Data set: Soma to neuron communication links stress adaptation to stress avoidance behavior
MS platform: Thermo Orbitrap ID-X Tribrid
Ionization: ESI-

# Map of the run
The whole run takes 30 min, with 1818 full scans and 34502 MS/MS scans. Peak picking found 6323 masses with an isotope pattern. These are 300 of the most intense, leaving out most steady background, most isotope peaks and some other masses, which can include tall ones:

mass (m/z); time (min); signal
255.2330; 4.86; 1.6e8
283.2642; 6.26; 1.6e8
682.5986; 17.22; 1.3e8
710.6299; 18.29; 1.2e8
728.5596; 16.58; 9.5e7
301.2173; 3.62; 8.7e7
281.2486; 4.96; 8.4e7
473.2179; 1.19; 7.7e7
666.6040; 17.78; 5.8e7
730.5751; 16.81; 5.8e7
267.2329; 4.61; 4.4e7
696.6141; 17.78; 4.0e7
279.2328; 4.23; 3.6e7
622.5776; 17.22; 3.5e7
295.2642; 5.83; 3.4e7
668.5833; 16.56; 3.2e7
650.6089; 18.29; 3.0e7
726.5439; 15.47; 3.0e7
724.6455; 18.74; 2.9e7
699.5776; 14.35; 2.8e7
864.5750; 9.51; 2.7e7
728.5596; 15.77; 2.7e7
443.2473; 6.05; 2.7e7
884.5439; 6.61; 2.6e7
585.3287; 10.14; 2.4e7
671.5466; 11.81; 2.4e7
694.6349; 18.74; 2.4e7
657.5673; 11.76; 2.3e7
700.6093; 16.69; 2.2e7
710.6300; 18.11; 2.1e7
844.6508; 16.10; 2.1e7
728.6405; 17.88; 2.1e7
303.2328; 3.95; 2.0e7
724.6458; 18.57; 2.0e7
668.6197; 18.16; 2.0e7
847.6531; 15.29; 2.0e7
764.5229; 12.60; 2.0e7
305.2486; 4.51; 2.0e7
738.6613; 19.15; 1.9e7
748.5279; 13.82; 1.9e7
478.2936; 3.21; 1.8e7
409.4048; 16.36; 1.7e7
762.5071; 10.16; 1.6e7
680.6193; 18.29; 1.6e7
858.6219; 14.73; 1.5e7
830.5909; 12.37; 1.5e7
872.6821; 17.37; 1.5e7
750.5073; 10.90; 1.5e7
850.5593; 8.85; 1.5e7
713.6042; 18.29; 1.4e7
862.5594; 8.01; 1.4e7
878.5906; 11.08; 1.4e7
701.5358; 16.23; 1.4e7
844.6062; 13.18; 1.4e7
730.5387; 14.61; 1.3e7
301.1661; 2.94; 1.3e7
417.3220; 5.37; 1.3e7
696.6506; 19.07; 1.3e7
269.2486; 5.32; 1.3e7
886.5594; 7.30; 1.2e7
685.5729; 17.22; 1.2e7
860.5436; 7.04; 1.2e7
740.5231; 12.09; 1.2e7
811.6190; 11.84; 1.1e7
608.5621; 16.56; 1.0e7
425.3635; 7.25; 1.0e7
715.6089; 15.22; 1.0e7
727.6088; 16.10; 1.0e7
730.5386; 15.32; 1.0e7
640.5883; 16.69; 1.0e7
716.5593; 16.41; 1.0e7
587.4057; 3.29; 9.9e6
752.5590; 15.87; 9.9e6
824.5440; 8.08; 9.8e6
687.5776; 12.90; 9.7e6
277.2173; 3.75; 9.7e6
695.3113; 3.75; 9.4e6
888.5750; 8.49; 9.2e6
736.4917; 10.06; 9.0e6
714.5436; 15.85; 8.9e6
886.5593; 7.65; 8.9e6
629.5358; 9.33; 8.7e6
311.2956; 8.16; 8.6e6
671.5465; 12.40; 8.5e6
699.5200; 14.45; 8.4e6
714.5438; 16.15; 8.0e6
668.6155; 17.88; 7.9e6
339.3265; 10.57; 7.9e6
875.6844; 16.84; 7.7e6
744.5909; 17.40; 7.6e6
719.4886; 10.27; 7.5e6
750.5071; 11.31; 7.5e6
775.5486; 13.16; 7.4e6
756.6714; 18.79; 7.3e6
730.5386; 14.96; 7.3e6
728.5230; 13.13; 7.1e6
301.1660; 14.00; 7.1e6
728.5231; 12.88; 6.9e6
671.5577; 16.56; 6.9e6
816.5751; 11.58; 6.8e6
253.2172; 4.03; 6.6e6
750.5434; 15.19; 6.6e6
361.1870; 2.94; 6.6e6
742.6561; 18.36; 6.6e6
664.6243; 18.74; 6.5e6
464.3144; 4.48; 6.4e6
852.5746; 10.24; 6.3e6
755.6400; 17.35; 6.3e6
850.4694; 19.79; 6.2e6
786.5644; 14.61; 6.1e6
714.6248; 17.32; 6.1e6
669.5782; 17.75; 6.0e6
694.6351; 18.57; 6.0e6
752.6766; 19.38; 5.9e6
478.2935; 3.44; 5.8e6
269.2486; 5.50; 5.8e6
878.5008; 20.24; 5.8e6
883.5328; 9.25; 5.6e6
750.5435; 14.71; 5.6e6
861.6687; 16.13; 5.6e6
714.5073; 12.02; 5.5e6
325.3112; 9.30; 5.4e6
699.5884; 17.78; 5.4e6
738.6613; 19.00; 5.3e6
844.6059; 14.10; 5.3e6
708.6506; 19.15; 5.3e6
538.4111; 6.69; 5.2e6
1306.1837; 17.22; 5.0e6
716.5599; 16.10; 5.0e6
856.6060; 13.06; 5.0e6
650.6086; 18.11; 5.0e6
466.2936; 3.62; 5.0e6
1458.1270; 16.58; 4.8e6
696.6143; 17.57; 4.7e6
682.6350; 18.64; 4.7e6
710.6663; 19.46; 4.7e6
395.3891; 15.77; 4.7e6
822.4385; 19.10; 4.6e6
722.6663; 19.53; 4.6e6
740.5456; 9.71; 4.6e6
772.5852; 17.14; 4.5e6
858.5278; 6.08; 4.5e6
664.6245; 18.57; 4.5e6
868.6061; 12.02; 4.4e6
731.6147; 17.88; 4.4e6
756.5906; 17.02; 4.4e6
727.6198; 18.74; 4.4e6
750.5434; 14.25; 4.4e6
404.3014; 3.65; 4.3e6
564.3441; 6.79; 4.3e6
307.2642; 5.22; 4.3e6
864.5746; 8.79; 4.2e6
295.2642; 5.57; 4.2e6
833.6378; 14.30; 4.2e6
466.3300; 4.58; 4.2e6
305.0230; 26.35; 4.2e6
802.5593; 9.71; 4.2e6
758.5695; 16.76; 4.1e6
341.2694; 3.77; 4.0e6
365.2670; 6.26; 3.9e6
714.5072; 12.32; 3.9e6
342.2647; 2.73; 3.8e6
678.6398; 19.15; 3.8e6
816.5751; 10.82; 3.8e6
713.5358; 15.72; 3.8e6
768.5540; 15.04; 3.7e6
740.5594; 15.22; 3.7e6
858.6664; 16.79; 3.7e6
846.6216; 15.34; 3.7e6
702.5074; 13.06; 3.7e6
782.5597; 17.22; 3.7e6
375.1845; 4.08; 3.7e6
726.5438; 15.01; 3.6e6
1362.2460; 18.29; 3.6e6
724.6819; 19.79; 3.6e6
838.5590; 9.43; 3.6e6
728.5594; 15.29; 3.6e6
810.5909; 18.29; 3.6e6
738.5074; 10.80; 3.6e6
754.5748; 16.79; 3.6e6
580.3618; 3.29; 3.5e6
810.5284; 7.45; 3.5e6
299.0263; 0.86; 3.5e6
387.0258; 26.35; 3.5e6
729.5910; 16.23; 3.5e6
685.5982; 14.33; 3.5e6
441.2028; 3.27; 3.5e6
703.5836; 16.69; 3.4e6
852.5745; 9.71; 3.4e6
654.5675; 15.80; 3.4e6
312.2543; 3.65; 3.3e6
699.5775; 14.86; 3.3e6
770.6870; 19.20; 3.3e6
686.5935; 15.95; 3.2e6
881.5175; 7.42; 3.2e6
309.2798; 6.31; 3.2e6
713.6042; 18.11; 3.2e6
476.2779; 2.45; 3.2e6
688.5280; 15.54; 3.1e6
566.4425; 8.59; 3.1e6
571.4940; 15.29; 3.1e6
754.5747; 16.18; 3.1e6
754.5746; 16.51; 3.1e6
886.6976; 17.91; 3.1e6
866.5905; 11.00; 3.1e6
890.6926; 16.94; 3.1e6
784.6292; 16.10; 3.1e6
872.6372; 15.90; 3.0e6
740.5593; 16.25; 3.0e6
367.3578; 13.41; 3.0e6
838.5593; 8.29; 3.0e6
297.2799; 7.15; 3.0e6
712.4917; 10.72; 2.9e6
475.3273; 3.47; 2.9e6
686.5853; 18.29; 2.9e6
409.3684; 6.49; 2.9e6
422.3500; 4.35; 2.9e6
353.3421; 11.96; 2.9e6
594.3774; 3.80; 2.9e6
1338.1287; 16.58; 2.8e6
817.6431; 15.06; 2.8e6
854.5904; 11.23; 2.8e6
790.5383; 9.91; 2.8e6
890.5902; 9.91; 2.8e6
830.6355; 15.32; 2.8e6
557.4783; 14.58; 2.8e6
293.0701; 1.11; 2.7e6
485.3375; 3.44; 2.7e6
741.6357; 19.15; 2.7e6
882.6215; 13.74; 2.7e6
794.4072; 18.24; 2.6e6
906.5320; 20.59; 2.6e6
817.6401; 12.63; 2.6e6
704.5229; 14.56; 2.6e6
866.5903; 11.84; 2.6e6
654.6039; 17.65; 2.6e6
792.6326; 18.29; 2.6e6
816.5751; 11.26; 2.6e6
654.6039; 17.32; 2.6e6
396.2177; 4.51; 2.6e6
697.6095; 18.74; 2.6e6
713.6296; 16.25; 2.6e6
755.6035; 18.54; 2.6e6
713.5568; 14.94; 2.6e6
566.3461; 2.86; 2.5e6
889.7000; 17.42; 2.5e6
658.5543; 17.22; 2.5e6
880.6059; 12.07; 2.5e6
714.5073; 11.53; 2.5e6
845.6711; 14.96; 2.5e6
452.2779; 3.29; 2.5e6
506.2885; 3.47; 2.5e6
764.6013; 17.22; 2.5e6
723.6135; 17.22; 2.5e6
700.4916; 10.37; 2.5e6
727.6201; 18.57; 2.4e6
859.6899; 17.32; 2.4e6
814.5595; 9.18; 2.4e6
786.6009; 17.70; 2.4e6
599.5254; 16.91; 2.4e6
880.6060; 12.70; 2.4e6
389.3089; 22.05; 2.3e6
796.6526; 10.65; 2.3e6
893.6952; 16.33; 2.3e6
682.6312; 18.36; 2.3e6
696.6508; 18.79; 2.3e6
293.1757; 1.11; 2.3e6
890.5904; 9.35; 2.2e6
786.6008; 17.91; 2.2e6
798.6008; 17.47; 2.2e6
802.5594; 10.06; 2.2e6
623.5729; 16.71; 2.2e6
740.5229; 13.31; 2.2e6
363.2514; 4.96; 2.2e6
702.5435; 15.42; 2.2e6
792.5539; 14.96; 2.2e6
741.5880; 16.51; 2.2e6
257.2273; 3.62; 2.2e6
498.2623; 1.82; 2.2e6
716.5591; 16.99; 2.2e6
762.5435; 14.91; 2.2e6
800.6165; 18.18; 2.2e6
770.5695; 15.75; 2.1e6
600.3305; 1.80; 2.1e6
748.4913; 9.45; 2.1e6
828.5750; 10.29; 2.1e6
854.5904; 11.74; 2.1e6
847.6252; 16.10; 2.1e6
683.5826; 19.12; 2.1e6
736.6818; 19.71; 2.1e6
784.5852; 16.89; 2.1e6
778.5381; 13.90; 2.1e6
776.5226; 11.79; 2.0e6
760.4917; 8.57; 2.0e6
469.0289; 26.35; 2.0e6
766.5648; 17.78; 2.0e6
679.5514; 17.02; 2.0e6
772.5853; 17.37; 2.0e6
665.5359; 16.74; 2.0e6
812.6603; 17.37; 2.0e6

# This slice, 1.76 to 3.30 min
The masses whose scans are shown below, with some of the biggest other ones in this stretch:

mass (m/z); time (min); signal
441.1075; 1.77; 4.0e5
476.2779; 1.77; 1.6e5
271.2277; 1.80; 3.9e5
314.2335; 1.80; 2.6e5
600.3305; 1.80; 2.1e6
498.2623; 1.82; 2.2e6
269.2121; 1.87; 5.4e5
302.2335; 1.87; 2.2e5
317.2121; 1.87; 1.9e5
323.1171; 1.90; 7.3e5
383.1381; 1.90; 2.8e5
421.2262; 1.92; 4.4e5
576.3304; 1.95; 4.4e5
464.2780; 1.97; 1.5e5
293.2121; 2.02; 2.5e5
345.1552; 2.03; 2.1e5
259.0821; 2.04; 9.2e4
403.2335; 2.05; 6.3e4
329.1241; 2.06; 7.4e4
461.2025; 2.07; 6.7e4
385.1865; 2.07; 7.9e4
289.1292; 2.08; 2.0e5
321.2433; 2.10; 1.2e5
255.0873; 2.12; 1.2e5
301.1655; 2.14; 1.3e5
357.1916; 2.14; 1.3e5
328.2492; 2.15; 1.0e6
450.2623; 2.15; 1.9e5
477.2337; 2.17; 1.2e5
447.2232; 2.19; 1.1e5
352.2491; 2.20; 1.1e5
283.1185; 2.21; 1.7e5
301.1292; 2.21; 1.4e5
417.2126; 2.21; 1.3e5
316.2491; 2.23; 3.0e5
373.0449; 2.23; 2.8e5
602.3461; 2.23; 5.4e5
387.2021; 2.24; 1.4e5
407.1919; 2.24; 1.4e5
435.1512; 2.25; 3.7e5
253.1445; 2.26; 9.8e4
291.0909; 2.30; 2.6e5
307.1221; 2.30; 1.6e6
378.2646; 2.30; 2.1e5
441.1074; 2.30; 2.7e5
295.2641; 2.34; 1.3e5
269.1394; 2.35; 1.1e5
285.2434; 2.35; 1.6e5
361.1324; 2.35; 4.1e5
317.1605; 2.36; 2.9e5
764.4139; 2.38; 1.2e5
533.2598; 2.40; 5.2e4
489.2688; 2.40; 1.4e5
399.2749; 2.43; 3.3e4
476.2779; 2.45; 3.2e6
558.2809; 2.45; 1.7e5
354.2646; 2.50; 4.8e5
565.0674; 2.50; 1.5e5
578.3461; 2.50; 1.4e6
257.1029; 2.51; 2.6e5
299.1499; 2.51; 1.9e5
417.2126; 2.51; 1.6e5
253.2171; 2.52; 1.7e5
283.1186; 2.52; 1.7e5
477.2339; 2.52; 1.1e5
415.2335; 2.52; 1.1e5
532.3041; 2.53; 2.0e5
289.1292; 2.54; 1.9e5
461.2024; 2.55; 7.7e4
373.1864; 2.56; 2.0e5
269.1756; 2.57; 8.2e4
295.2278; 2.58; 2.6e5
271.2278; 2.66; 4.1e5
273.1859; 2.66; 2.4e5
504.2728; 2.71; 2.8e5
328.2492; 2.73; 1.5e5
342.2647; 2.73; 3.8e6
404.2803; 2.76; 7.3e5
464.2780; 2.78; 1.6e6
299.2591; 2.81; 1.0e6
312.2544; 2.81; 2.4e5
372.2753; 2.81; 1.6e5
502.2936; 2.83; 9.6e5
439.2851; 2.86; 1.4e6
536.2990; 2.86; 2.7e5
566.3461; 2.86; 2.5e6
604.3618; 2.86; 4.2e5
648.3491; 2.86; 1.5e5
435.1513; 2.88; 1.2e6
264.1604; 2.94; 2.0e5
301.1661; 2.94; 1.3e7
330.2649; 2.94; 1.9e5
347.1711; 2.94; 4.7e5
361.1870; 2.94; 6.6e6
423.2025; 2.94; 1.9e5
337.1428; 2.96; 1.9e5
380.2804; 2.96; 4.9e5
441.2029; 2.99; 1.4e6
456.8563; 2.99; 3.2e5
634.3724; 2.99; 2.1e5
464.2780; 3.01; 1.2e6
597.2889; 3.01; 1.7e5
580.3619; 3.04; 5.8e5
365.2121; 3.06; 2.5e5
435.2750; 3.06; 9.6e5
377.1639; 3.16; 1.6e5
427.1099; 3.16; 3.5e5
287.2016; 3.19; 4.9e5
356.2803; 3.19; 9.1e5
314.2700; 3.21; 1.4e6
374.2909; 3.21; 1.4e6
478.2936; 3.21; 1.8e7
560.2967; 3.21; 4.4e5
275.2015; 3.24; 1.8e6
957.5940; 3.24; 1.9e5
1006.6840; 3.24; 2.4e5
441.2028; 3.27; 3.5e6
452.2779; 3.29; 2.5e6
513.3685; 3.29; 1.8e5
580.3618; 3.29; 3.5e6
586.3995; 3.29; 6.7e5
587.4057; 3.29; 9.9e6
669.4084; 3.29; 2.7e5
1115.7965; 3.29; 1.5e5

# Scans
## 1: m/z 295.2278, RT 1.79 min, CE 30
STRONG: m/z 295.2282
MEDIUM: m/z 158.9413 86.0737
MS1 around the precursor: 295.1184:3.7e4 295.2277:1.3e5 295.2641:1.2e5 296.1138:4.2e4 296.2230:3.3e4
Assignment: Ion formula C18H31O3-; adduct and structure open. A better scan would help confirm this. Confidence 0.95. The spectrum may be mixed.

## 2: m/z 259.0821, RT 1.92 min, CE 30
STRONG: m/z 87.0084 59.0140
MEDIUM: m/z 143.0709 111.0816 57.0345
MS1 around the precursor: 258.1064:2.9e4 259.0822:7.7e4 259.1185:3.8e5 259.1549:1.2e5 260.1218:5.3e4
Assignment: Assigned product ions: 87.0084 C3H3O3-, 59.0140 C2H3O2-. Ion formula C11H15O7-; adduct and structure open. Confidence 0.99.

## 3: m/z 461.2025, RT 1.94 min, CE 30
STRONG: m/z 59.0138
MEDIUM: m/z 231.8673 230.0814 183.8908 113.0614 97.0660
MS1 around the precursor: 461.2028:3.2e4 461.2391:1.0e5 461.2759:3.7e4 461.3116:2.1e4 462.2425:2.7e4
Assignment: Ion formula C21H33O11-; adduct and structure open. Confidence 0.97.

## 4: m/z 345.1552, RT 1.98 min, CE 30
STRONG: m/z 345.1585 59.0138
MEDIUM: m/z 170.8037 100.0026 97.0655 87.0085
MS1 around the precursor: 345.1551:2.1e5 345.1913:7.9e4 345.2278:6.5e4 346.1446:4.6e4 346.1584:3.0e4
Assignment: Peaks explained: 87.0085 C3H3O3-, 59.0138 C2H3O2-. Ion formula C16H25O8-; adduct and structure open. Confidence 0.90.

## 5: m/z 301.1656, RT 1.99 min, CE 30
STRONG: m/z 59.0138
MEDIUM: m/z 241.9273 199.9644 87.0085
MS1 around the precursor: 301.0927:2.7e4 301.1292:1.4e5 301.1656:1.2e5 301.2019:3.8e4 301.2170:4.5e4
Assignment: Assigned ions: 87.0085 C3H3O3-, 59.0138 C2H3O2-. Ion formula C15H25O6-; adduct and structure open. Confidence 0.98.

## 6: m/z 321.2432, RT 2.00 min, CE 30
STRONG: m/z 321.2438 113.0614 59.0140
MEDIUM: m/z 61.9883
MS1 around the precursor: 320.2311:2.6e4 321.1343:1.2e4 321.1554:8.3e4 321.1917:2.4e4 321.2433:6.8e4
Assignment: Ion formula C20H33O3-; adduct and structure open. Confidence 0.99.

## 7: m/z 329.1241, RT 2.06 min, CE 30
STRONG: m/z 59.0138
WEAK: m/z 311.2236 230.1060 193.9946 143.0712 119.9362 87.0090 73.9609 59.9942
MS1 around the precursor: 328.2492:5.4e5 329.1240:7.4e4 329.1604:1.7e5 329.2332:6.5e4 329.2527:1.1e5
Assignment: Ion formula C15H21O8-; adduct and structure open. A better scan would help confirm this. Confidence 0.94. The spectrum may be mixed.

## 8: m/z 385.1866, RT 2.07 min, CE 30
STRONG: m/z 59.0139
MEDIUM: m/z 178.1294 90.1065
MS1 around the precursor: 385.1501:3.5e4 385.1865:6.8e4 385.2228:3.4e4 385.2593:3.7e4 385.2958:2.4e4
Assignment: Ion formula probably C19H29O8-. Confidence 0.54. The spectrum may be mixed.

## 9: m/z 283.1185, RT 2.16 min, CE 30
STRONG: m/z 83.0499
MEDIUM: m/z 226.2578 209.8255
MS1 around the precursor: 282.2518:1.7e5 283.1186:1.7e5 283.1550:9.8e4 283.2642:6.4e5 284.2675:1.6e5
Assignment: Ion formula C14H19O6-; adduct and structure open. A better scan would help confirm this. Confidence 0.93. The spectrum may be mixed.

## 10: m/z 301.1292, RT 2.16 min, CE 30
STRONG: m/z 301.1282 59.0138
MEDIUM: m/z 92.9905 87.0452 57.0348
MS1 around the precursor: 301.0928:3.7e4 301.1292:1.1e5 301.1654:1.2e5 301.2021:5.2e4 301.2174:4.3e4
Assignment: Assigned ions: 87.0452 C4H7O2-, 59.0138 C2H3O2-, 57.0348 C3H5O-. Ion formula probably C14H21O7-. Confidence 0.85. The spectrum may be mixed.

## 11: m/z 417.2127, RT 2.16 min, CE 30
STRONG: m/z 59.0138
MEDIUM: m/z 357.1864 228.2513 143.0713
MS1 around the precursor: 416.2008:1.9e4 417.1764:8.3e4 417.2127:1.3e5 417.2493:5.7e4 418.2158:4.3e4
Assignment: Ion formula probably C20H33O9-. Confidence 0.54. The spectrum may be mixed.

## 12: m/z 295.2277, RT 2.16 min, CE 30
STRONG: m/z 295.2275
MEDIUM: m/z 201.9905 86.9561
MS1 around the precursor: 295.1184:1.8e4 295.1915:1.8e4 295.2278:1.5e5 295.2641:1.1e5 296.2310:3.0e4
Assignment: Ion formula probably C18H31O3-. A better scan would help confirm this. The spectrum may be mixed.

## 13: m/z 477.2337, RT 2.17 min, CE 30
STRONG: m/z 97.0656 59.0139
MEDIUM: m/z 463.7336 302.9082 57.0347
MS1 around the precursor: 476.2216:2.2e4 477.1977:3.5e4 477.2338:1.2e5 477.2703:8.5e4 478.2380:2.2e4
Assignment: Peaks explained: 97.0656 C6H9O-, 59.0139 C2H3O2-, 57.0347 C3H5O-. Ion formula probably C22H37O11-. Confidence 0.90. The spectrum may be mixed.

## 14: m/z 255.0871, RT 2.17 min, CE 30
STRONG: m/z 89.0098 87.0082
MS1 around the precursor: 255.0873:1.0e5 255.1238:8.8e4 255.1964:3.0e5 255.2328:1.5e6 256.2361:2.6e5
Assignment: Ion formula C12H15O6-; adduct and structure open. A better scan would help confirm this. Confidence 0.94. The spectrum may be mixed.

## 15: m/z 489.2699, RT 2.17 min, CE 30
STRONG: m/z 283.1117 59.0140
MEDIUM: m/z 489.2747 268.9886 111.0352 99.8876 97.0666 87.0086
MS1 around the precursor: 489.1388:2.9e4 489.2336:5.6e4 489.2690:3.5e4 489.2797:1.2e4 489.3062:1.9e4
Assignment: Ion formula probably C24H41O10-. This ion alone may not settle the call. The spectrum may be mixed.

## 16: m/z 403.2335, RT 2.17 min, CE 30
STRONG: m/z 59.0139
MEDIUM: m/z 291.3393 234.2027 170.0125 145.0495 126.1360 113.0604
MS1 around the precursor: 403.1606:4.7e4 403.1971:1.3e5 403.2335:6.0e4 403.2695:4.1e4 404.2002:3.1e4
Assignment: Assigned product ions: 113.0604 C6H9O2-, 59.0139 C2H3O2-. Ion formula probably C20H35O8-. Confidence 0.73. The spectrum may be mixed.

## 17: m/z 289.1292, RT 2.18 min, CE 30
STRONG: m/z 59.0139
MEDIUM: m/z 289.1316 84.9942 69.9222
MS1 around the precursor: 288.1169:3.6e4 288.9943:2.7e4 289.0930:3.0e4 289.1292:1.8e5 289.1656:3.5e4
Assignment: Ion formula probably C13H21O7-. Confidence 0.54.

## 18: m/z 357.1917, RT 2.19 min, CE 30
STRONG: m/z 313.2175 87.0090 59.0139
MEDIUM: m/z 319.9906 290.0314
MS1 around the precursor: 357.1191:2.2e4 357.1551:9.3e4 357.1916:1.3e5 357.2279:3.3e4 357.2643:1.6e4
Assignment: Assigned ions: 87.0090 C3H3O3-, 59.0139 C2H3O2-. Ion formula probably C18H29O7-. Confidence 0.85. The spectrum may be mixed.

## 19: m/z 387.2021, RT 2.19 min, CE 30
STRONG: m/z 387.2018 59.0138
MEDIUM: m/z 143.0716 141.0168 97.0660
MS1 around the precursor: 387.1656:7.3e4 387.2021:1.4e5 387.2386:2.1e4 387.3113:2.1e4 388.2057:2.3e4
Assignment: Ion formula probably C19H31O8-. A better scan would help confirm this. Confidence 0.89. The spectrum may be mixed.

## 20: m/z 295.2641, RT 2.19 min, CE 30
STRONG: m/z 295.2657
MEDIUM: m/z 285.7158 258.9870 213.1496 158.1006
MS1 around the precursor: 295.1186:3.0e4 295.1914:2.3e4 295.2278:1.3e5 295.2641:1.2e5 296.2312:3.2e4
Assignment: Ion formula probably C19H35O2-. This ion alone may not settle the call. The spectrum may be mixed.

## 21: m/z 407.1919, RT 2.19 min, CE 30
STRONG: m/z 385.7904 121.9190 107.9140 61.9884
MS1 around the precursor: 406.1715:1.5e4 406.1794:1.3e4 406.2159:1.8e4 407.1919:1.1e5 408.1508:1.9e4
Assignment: Ion formula probably C18H31O10-. A better scan would help confirm this. Some main peaks are unassigned, so the spectrum may be mixed.

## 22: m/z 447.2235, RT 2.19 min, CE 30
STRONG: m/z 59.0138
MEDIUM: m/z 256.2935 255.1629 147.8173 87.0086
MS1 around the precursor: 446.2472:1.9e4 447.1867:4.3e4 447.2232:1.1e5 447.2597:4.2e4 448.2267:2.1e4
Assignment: Ion formula C21H35O10-; adduct and structure open. A better scan would help confirm this. Confidence 0.96.

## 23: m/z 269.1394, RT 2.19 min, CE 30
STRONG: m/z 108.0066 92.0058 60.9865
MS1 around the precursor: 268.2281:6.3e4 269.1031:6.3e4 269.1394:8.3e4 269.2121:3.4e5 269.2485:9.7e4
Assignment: Ion formula probably C14H21O5-. A better scan would help confirm this. The spectrum may be mixed.

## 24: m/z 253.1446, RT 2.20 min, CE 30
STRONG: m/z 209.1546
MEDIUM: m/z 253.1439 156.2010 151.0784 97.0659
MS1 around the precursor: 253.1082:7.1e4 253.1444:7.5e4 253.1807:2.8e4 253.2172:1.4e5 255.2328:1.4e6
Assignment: Mass differences fit CO2 to 209.1546. C14H21O4-; most likely C14H22O4 as [M-H]-. No structure assigned. A better scan would help confirm this. Confidence 0.79. The spectrum may be mixed.
Ranked candidates for C14H22O4 [M-H]-: 0.23 C=C1C(=O)OC(CCCCCCCC)C1C(=O)O; 0.04 4-methyl-2-octyl-5-oxo-2H-furan-3-carboxylic acid, CCCCCCCCC1OC(=O)C(C)=C1C(=O)O; 0.73 other

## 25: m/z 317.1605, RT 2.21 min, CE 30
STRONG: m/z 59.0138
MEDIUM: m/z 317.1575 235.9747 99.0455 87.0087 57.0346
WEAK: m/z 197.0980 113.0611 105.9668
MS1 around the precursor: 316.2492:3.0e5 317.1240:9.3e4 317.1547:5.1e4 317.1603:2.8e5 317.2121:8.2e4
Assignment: Assigned ions: 99.0455 C5H7O2-, 87.0087 C3H3O3-, 59.0138 C2H3O2-, 57.0346 C3H5O-. Ion formula probably C15H25O7-. Confidence 0.84. The spectrum may be mixed.

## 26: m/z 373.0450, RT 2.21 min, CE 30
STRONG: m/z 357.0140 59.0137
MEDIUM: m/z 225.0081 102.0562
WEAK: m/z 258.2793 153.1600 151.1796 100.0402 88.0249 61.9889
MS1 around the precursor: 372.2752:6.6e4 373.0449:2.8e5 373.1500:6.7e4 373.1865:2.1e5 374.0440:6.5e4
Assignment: Candidate ion formulas, none certain: C12H13N4O8S- 0.22. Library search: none. The spectrum may be mixed.

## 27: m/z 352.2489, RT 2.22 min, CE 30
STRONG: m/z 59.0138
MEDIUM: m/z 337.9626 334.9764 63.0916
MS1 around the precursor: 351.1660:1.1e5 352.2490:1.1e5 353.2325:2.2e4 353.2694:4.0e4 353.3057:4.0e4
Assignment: Ion formula C20H34NO4-; adduct and structure open. Confidence 0.90.

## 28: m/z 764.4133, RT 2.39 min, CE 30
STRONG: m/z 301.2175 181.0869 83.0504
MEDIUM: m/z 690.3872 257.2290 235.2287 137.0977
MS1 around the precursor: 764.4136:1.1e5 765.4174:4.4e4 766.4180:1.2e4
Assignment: No confident formula. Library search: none.

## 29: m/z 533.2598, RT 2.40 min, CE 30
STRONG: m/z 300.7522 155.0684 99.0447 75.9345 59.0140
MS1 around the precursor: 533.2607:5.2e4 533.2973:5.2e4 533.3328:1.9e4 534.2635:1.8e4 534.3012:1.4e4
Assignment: Assigned ions: 99.0447 C5H7O2-, 59.0140 C2H3O2-. Ion formula probably C25H41O12-. Confidence 0.56. The spectrum may be mixed.

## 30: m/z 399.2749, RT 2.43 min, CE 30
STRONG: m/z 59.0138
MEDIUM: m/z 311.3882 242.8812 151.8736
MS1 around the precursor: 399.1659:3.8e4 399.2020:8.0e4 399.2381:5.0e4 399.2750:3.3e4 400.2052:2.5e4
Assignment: Ion formula C22H39O6-; adduct and structure open. Confidence 0.90.

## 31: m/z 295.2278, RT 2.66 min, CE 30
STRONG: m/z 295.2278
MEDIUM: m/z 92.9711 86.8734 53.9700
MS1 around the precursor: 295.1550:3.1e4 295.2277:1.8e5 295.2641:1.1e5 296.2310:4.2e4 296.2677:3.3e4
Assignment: Ion formula C18H31O3-; adduct and structure open. A better scan would help confirm this. The spectrum may be mixed.

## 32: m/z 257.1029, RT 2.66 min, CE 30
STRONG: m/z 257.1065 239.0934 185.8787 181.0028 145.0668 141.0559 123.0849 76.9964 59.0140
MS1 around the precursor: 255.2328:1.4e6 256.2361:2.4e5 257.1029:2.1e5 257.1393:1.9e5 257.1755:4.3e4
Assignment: Mass differences fit H2O to 239.0934. Assigned ions: 239.0934 C12H15O5-, 141.0559 C7H9O3-. Ion formula probably C12H17O6-. Confidence 0.65. The spectrum may be mixed.
Ranked candidates: 0.16 depudecin, C=CC(O)C1OC1C=CC1OC1C(C)O as [M+HCOO]-; 0.04 Nesteretal A, CC1(O)CC2(O)C3C1(C)OC1(C)OC2(C)OC31O as [M-H]-; 0.80 other

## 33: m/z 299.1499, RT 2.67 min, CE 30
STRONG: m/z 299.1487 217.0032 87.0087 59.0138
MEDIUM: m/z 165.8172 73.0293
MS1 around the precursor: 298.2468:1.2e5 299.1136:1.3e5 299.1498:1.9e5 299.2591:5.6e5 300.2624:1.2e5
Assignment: Ion formula C15H23O6-; adduct and structure open. This ion alone may not settle the call. The spectrum may be mixed.

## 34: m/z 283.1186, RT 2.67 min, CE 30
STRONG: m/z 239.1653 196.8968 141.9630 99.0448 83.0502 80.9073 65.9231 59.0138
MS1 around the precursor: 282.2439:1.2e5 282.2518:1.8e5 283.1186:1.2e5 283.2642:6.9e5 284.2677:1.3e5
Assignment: Assigned product ions: 99.0448 C5H7O2-, 83.0502 C5H7O-, 59.0138 C2H3O2-. Ion formula probably C14H19O6-. The spectrum may be mixed.

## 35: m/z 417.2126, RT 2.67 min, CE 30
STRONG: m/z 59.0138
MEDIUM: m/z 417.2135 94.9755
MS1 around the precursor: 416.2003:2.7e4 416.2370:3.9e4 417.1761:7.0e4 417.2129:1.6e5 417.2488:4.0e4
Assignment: Ion formula C20H33O9-; adduct and structure open. A better scan would help confirm this. Confidence 0.95.

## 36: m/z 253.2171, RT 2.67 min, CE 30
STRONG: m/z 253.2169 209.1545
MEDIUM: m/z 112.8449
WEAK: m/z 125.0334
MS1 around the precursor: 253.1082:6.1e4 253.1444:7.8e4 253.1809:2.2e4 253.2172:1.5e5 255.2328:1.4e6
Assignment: C16H29O2-; most likely C16H30O2 as [M-H]-. No structure assigned. Confidence 0.73. The spectrum may be mixed.

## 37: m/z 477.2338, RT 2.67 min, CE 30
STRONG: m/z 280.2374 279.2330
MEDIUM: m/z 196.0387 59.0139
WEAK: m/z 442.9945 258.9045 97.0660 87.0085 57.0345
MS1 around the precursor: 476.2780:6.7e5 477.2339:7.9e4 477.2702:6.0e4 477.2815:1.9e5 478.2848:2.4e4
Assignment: Ion formula probably C22H37O11-. A better scan would help confirm this. Confidence 0.84. The spectrum may be mixed.

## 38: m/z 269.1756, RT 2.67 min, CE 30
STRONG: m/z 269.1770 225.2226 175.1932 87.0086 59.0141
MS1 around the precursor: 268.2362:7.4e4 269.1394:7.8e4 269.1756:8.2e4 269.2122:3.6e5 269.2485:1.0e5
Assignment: Assigned ions: 87.0086 C3H3O3-, 59.0141 C2H3O2-. Ion formula C15H25O4-; adduct and structure open. The spectrum may be mixed.

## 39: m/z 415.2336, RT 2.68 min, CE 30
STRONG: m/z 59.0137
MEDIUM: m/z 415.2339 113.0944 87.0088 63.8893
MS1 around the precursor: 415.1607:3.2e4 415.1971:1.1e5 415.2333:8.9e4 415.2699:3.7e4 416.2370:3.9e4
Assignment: Peaks explained: 87.0088 C3H3O3-, 59.0137 C2H3O2-. Ion formula probably C21H35O8-. Confidence 0.83. The spectrum may be mixed.

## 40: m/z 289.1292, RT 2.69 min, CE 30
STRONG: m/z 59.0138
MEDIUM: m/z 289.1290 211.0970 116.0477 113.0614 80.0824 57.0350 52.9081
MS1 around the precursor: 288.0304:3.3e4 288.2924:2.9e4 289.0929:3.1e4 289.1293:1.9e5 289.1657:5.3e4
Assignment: Peaks explained: 211.0970 C11H15O4-, 113.0614 C6H9O2-, 59.0138 C2H3O2-, 57.0350 C3H5O-. Ion formula probably C13H21O7-. Confidence 0.82.

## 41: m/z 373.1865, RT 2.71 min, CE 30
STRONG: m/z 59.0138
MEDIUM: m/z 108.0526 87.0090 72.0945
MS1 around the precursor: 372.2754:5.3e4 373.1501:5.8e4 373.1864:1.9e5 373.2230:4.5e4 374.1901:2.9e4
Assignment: Assigned ions: 87.0090 C3H3O3-, 59.0138 C2H3O2-. Ion formula probably C18H29O8-. Confidence 0.85.

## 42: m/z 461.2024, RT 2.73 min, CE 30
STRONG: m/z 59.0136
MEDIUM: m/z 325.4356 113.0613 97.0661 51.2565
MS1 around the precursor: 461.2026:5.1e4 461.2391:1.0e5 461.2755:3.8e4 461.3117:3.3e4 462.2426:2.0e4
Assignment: Ion formula C21H33O11-; adduct and structure open. Confidence 0.97. The spectrum may be mixed.

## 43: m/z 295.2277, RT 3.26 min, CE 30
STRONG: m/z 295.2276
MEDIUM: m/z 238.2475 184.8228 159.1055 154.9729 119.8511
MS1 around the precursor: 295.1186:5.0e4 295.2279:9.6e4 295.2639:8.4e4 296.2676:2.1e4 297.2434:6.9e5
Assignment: Ion formula probably C18H31O3-. This ion alone may not settle the call. The spectrum may be mixed.

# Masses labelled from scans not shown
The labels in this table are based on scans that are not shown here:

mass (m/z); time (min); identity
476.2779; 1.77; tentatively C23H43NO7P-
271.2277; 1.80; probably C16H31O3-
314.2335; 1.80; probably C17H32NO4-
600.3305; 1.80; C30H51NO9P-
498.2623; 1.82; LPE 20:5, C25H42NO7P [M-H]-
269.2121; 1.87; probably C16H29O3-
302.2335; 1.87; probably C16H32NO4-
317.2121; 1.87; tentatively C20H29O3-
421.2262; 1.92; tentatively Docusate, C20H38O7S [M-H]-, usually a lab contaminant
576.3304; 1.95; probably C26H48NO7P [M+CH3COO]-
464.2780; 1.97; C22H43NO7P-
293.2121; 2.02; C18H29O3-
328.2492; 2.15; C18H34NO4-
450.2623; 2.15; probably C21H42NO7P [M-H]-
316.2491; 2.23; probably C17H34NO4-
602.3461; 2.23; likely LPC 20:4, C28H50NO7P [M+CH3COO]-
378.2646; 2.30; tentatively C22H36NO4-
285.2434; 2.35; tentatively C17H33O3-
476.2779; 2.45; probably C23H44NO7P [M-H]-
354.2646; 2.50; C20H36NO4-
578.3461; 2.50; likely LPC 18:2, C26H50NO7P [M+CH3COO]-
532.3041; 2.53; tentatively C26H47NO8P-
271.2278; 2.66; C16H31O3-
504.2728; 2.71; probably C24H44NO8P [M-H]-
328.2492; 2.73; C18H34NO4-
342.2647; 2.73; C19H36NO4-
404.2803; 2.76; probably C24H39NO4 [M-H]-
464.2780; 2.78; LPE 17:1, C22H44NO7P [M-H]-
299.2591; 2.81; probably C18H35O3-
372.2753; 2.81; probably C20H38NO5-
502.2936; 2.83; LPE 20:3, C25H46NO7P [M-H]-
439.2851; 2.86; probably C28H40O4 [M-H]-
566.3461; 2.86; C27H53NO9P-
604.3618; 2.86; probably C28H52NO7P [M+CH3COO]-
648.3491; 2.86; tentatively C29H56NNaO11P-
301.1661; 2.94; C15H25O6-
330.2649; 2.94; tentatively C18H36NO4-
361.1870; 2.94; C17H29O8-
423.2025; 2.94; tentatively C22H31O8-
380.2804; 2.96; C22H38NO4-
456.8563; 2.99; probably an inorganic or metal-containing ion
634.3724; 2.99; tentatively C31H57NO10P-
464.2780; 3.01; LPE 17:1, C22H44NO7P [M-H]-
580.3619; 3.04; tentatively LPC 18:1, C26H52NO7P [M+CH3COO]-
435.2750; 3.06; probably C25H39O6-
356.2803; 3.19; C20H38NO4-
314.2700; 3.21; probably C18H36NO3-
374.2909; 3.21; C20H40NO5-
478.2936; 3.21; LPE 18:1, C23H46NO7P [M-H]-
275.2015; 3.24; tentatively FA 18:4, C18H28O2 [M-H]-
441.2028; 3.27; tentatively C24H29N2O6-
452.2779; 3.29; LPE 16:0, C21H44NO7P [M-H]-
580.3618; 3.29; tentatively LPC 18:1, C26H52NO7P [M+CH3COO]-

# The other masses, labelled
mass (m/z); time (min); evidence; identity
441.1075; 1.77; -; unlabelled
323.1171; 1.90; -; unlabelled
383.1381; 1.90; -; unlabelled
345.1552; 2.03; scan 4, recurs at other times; C16H25O8- (perhaps background, or a peak's tail)
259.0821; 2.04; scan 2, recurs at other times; C11H15O7- (perhaps background, or a peak's tail)
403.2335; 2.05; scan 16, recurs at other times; tentatively C20H35O8- (the spectrum may be mixed) (perhaps background, or a peak's tail)
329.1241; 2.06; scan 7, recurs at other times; probably C15H21O8- (the spectrum may be mixed) (perhaps background, or a peak's tail)
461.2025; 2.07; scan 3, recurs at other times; C21H33O11- (perhaps background, or a peak's tail)
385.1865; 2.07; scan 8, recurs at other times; tentatively C19H29O8- (the spectrum may be mixed) (perhaps background, or a peak's tail)
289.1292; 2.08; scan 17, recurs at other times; tentatively C13H21O7- (perhaps background, or a peak's tail)
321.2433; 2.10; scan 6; C20H33O3-
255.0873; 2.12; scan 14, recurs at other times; probably C12H15O6- (the spectrum may be mixed) (perhaps background, or a peak's tail)
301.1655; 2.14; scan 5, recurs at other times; C15H25O6- (perhaps background, or a peak's tail)
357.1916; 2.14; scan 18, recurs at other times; tentatively C18H29O7- (the spectrum may be mixed) (perhaps background, or a peak's tail)
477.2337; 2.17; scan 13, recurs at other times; tentatively C22H37O11- (the spectrum may be mixed) (perhaps background, or a peak's tail)
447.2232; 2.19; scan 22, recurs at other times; probably C21H35O10- (perhaps background, or a peak's tail)
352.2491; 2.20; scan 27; C20H34NO4-
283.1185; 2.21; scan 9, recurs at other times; probably C14H19O6- (the spectrum may be mixed) (perhaps background, or a peak's tail)
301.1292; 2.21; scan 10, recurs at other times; tentatively C14H21O7- (the spectrum may be mixed) (perhaps background, or a peak's tail)
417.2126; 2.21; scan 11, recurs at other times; tentatively C20H33O9- (the spectrum may be mixed) (perhaps background, or a peak's tail)
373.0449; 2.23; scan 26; unlabelled
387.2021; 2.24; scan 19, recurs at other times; tentatively C19H31O8- (the spectrum may be mixed) (perhaps background, or a peak's tail)
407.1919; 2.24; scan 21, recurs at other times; tentatively C18H31O10- (the spectrum may be mixed) (perhaps background, or a peak's tail)
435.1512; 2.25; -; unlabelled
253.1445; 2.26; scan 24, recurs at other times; probably C14H22O4 [M-H]- (the spectrum may be mixed) (perhaps background, or a peak's tail)
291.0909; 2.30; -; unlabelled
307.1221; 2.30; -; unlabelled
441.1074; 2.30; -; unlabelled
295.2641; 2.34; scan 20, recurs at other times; tentatively C19H35O2- (the spectrum may be mixed) (perhaps background, or a peak's tail)
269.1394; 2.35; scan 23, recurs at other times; tentatively C14H21O5- (the spectrum may be mixed) (perhaps background, or a peak's tail)
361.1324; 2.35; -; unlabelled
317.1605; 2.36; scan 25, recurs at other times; tentatively C15H25O7- (the spectrum may be mixed) (perhaps background, or a peak's tail)
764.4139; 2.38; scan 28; unlabelled
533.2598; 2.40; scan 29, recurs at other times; tentatively C25H41O12- (the spectrum may be mixed) (perhaps background, or a peak's tail)
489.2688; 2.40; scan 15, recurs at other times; tentatively C24H41O10- (the spectrum may be mixed) (perhaps background, or a peak's tail)
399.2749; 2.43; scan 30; C22H39O6-
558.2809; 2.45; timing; probably [M-H+CH3COONa]- of the molecule that gives 476.2779 (C23H44NO7P)
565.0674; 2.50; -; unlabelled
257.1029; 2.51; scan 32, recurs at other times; tentatively C12H17O6- (the spectrum may be mixed) (perhaps background, or a peak's tail)
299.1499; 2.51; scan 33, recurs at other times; probably C15H23O6- (the spectrum may be mixed) (perhaps background, or a peak's tail)
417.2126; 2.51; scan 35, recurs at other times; probably C20H33O9- (perhaps background, or a peak's tail)
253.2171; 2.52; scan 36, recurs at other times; probably C16H30O2 [M-H]- (the spectrum may be mixed) (perhaps background, or a peak's tail)
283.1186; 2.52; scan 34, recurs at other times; tentatively C14H19O6- (the spectrum may be mixed) (perhaps background, or a peak's tail)
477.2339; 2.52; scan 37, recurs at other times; tentatively C22H37O11- (the spectrum may be mixed) (perhaps background, or a peak's tail)
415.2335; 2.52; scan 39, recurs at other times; tentatively C21H35O8- (the spectrum may be mixed) (perhaps background, or a peak's tail)
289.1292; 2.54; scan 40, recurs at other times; tentatively C13H21O7- (perhaps background, or a peak's tail)
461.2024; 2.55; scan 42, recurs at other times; C21H33O11- (the spectrum may be mixed) (perhaps background, or a peak's tail)
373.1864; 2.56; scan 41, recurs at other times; tentatively C18H29O8- (perhaps background, or a peak's tail)
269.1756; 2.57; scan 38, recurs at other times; probably C15H25O4- (the spectrum may be mixed) (perhaps background, or a peak's tail)
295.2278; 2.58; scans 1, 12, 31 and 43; probably C18H31O3- (the spectrum may be mixed)
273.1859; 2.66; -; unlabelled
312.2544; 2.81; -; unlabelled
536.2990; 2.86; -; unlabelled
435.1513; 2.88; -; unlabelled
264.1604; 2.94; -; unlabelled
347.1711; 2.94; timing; probably [M+HCOO]- of the molecule that gives 301.1661 (C15H26O6)
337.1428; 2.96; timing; probably [M+Cl]- of the molecule that gives 301.1661 (C15H26O6)
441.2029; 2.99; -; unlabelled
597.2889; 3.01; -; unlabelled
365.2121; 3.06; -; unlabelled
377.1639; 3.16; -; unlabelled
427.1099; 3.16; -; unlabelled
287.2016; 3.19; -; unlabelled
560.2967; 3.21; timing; probably [M-H+CH3COONa]- of the molecule that gives 478.2936 (LPE 18:1)
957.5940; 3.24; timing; probably [2M-H]- of the molecule that gives 478.2936 (LPE 18:1)
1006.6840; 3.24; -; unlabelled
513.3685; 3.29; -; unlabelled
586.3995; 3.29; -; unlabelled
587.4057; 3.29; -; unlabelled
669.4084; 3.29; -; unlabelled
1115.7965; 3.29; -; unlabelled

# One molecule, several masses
- At 2.45 min, 2 masses probably come from one molecule, C23H44NO7P: 476.2779 [M-H]- and 558.2809 [M-H+CH3COONa]-.
- At 2.94 min, 3 masses probably come from one molecule, C15H26O6: 301.1661 [M-H]-, 347.1711 [M+HCOO]- and 337.1428 [M+Cl]-.
- At 3.21 min, 3 masses probably come from one molecule, LPE 18:1 (C23H46NO7P): 478.2936 [M-H]-, 560.2967 [M-H+CH3COONa]- and 957.5940 [2M-H]-.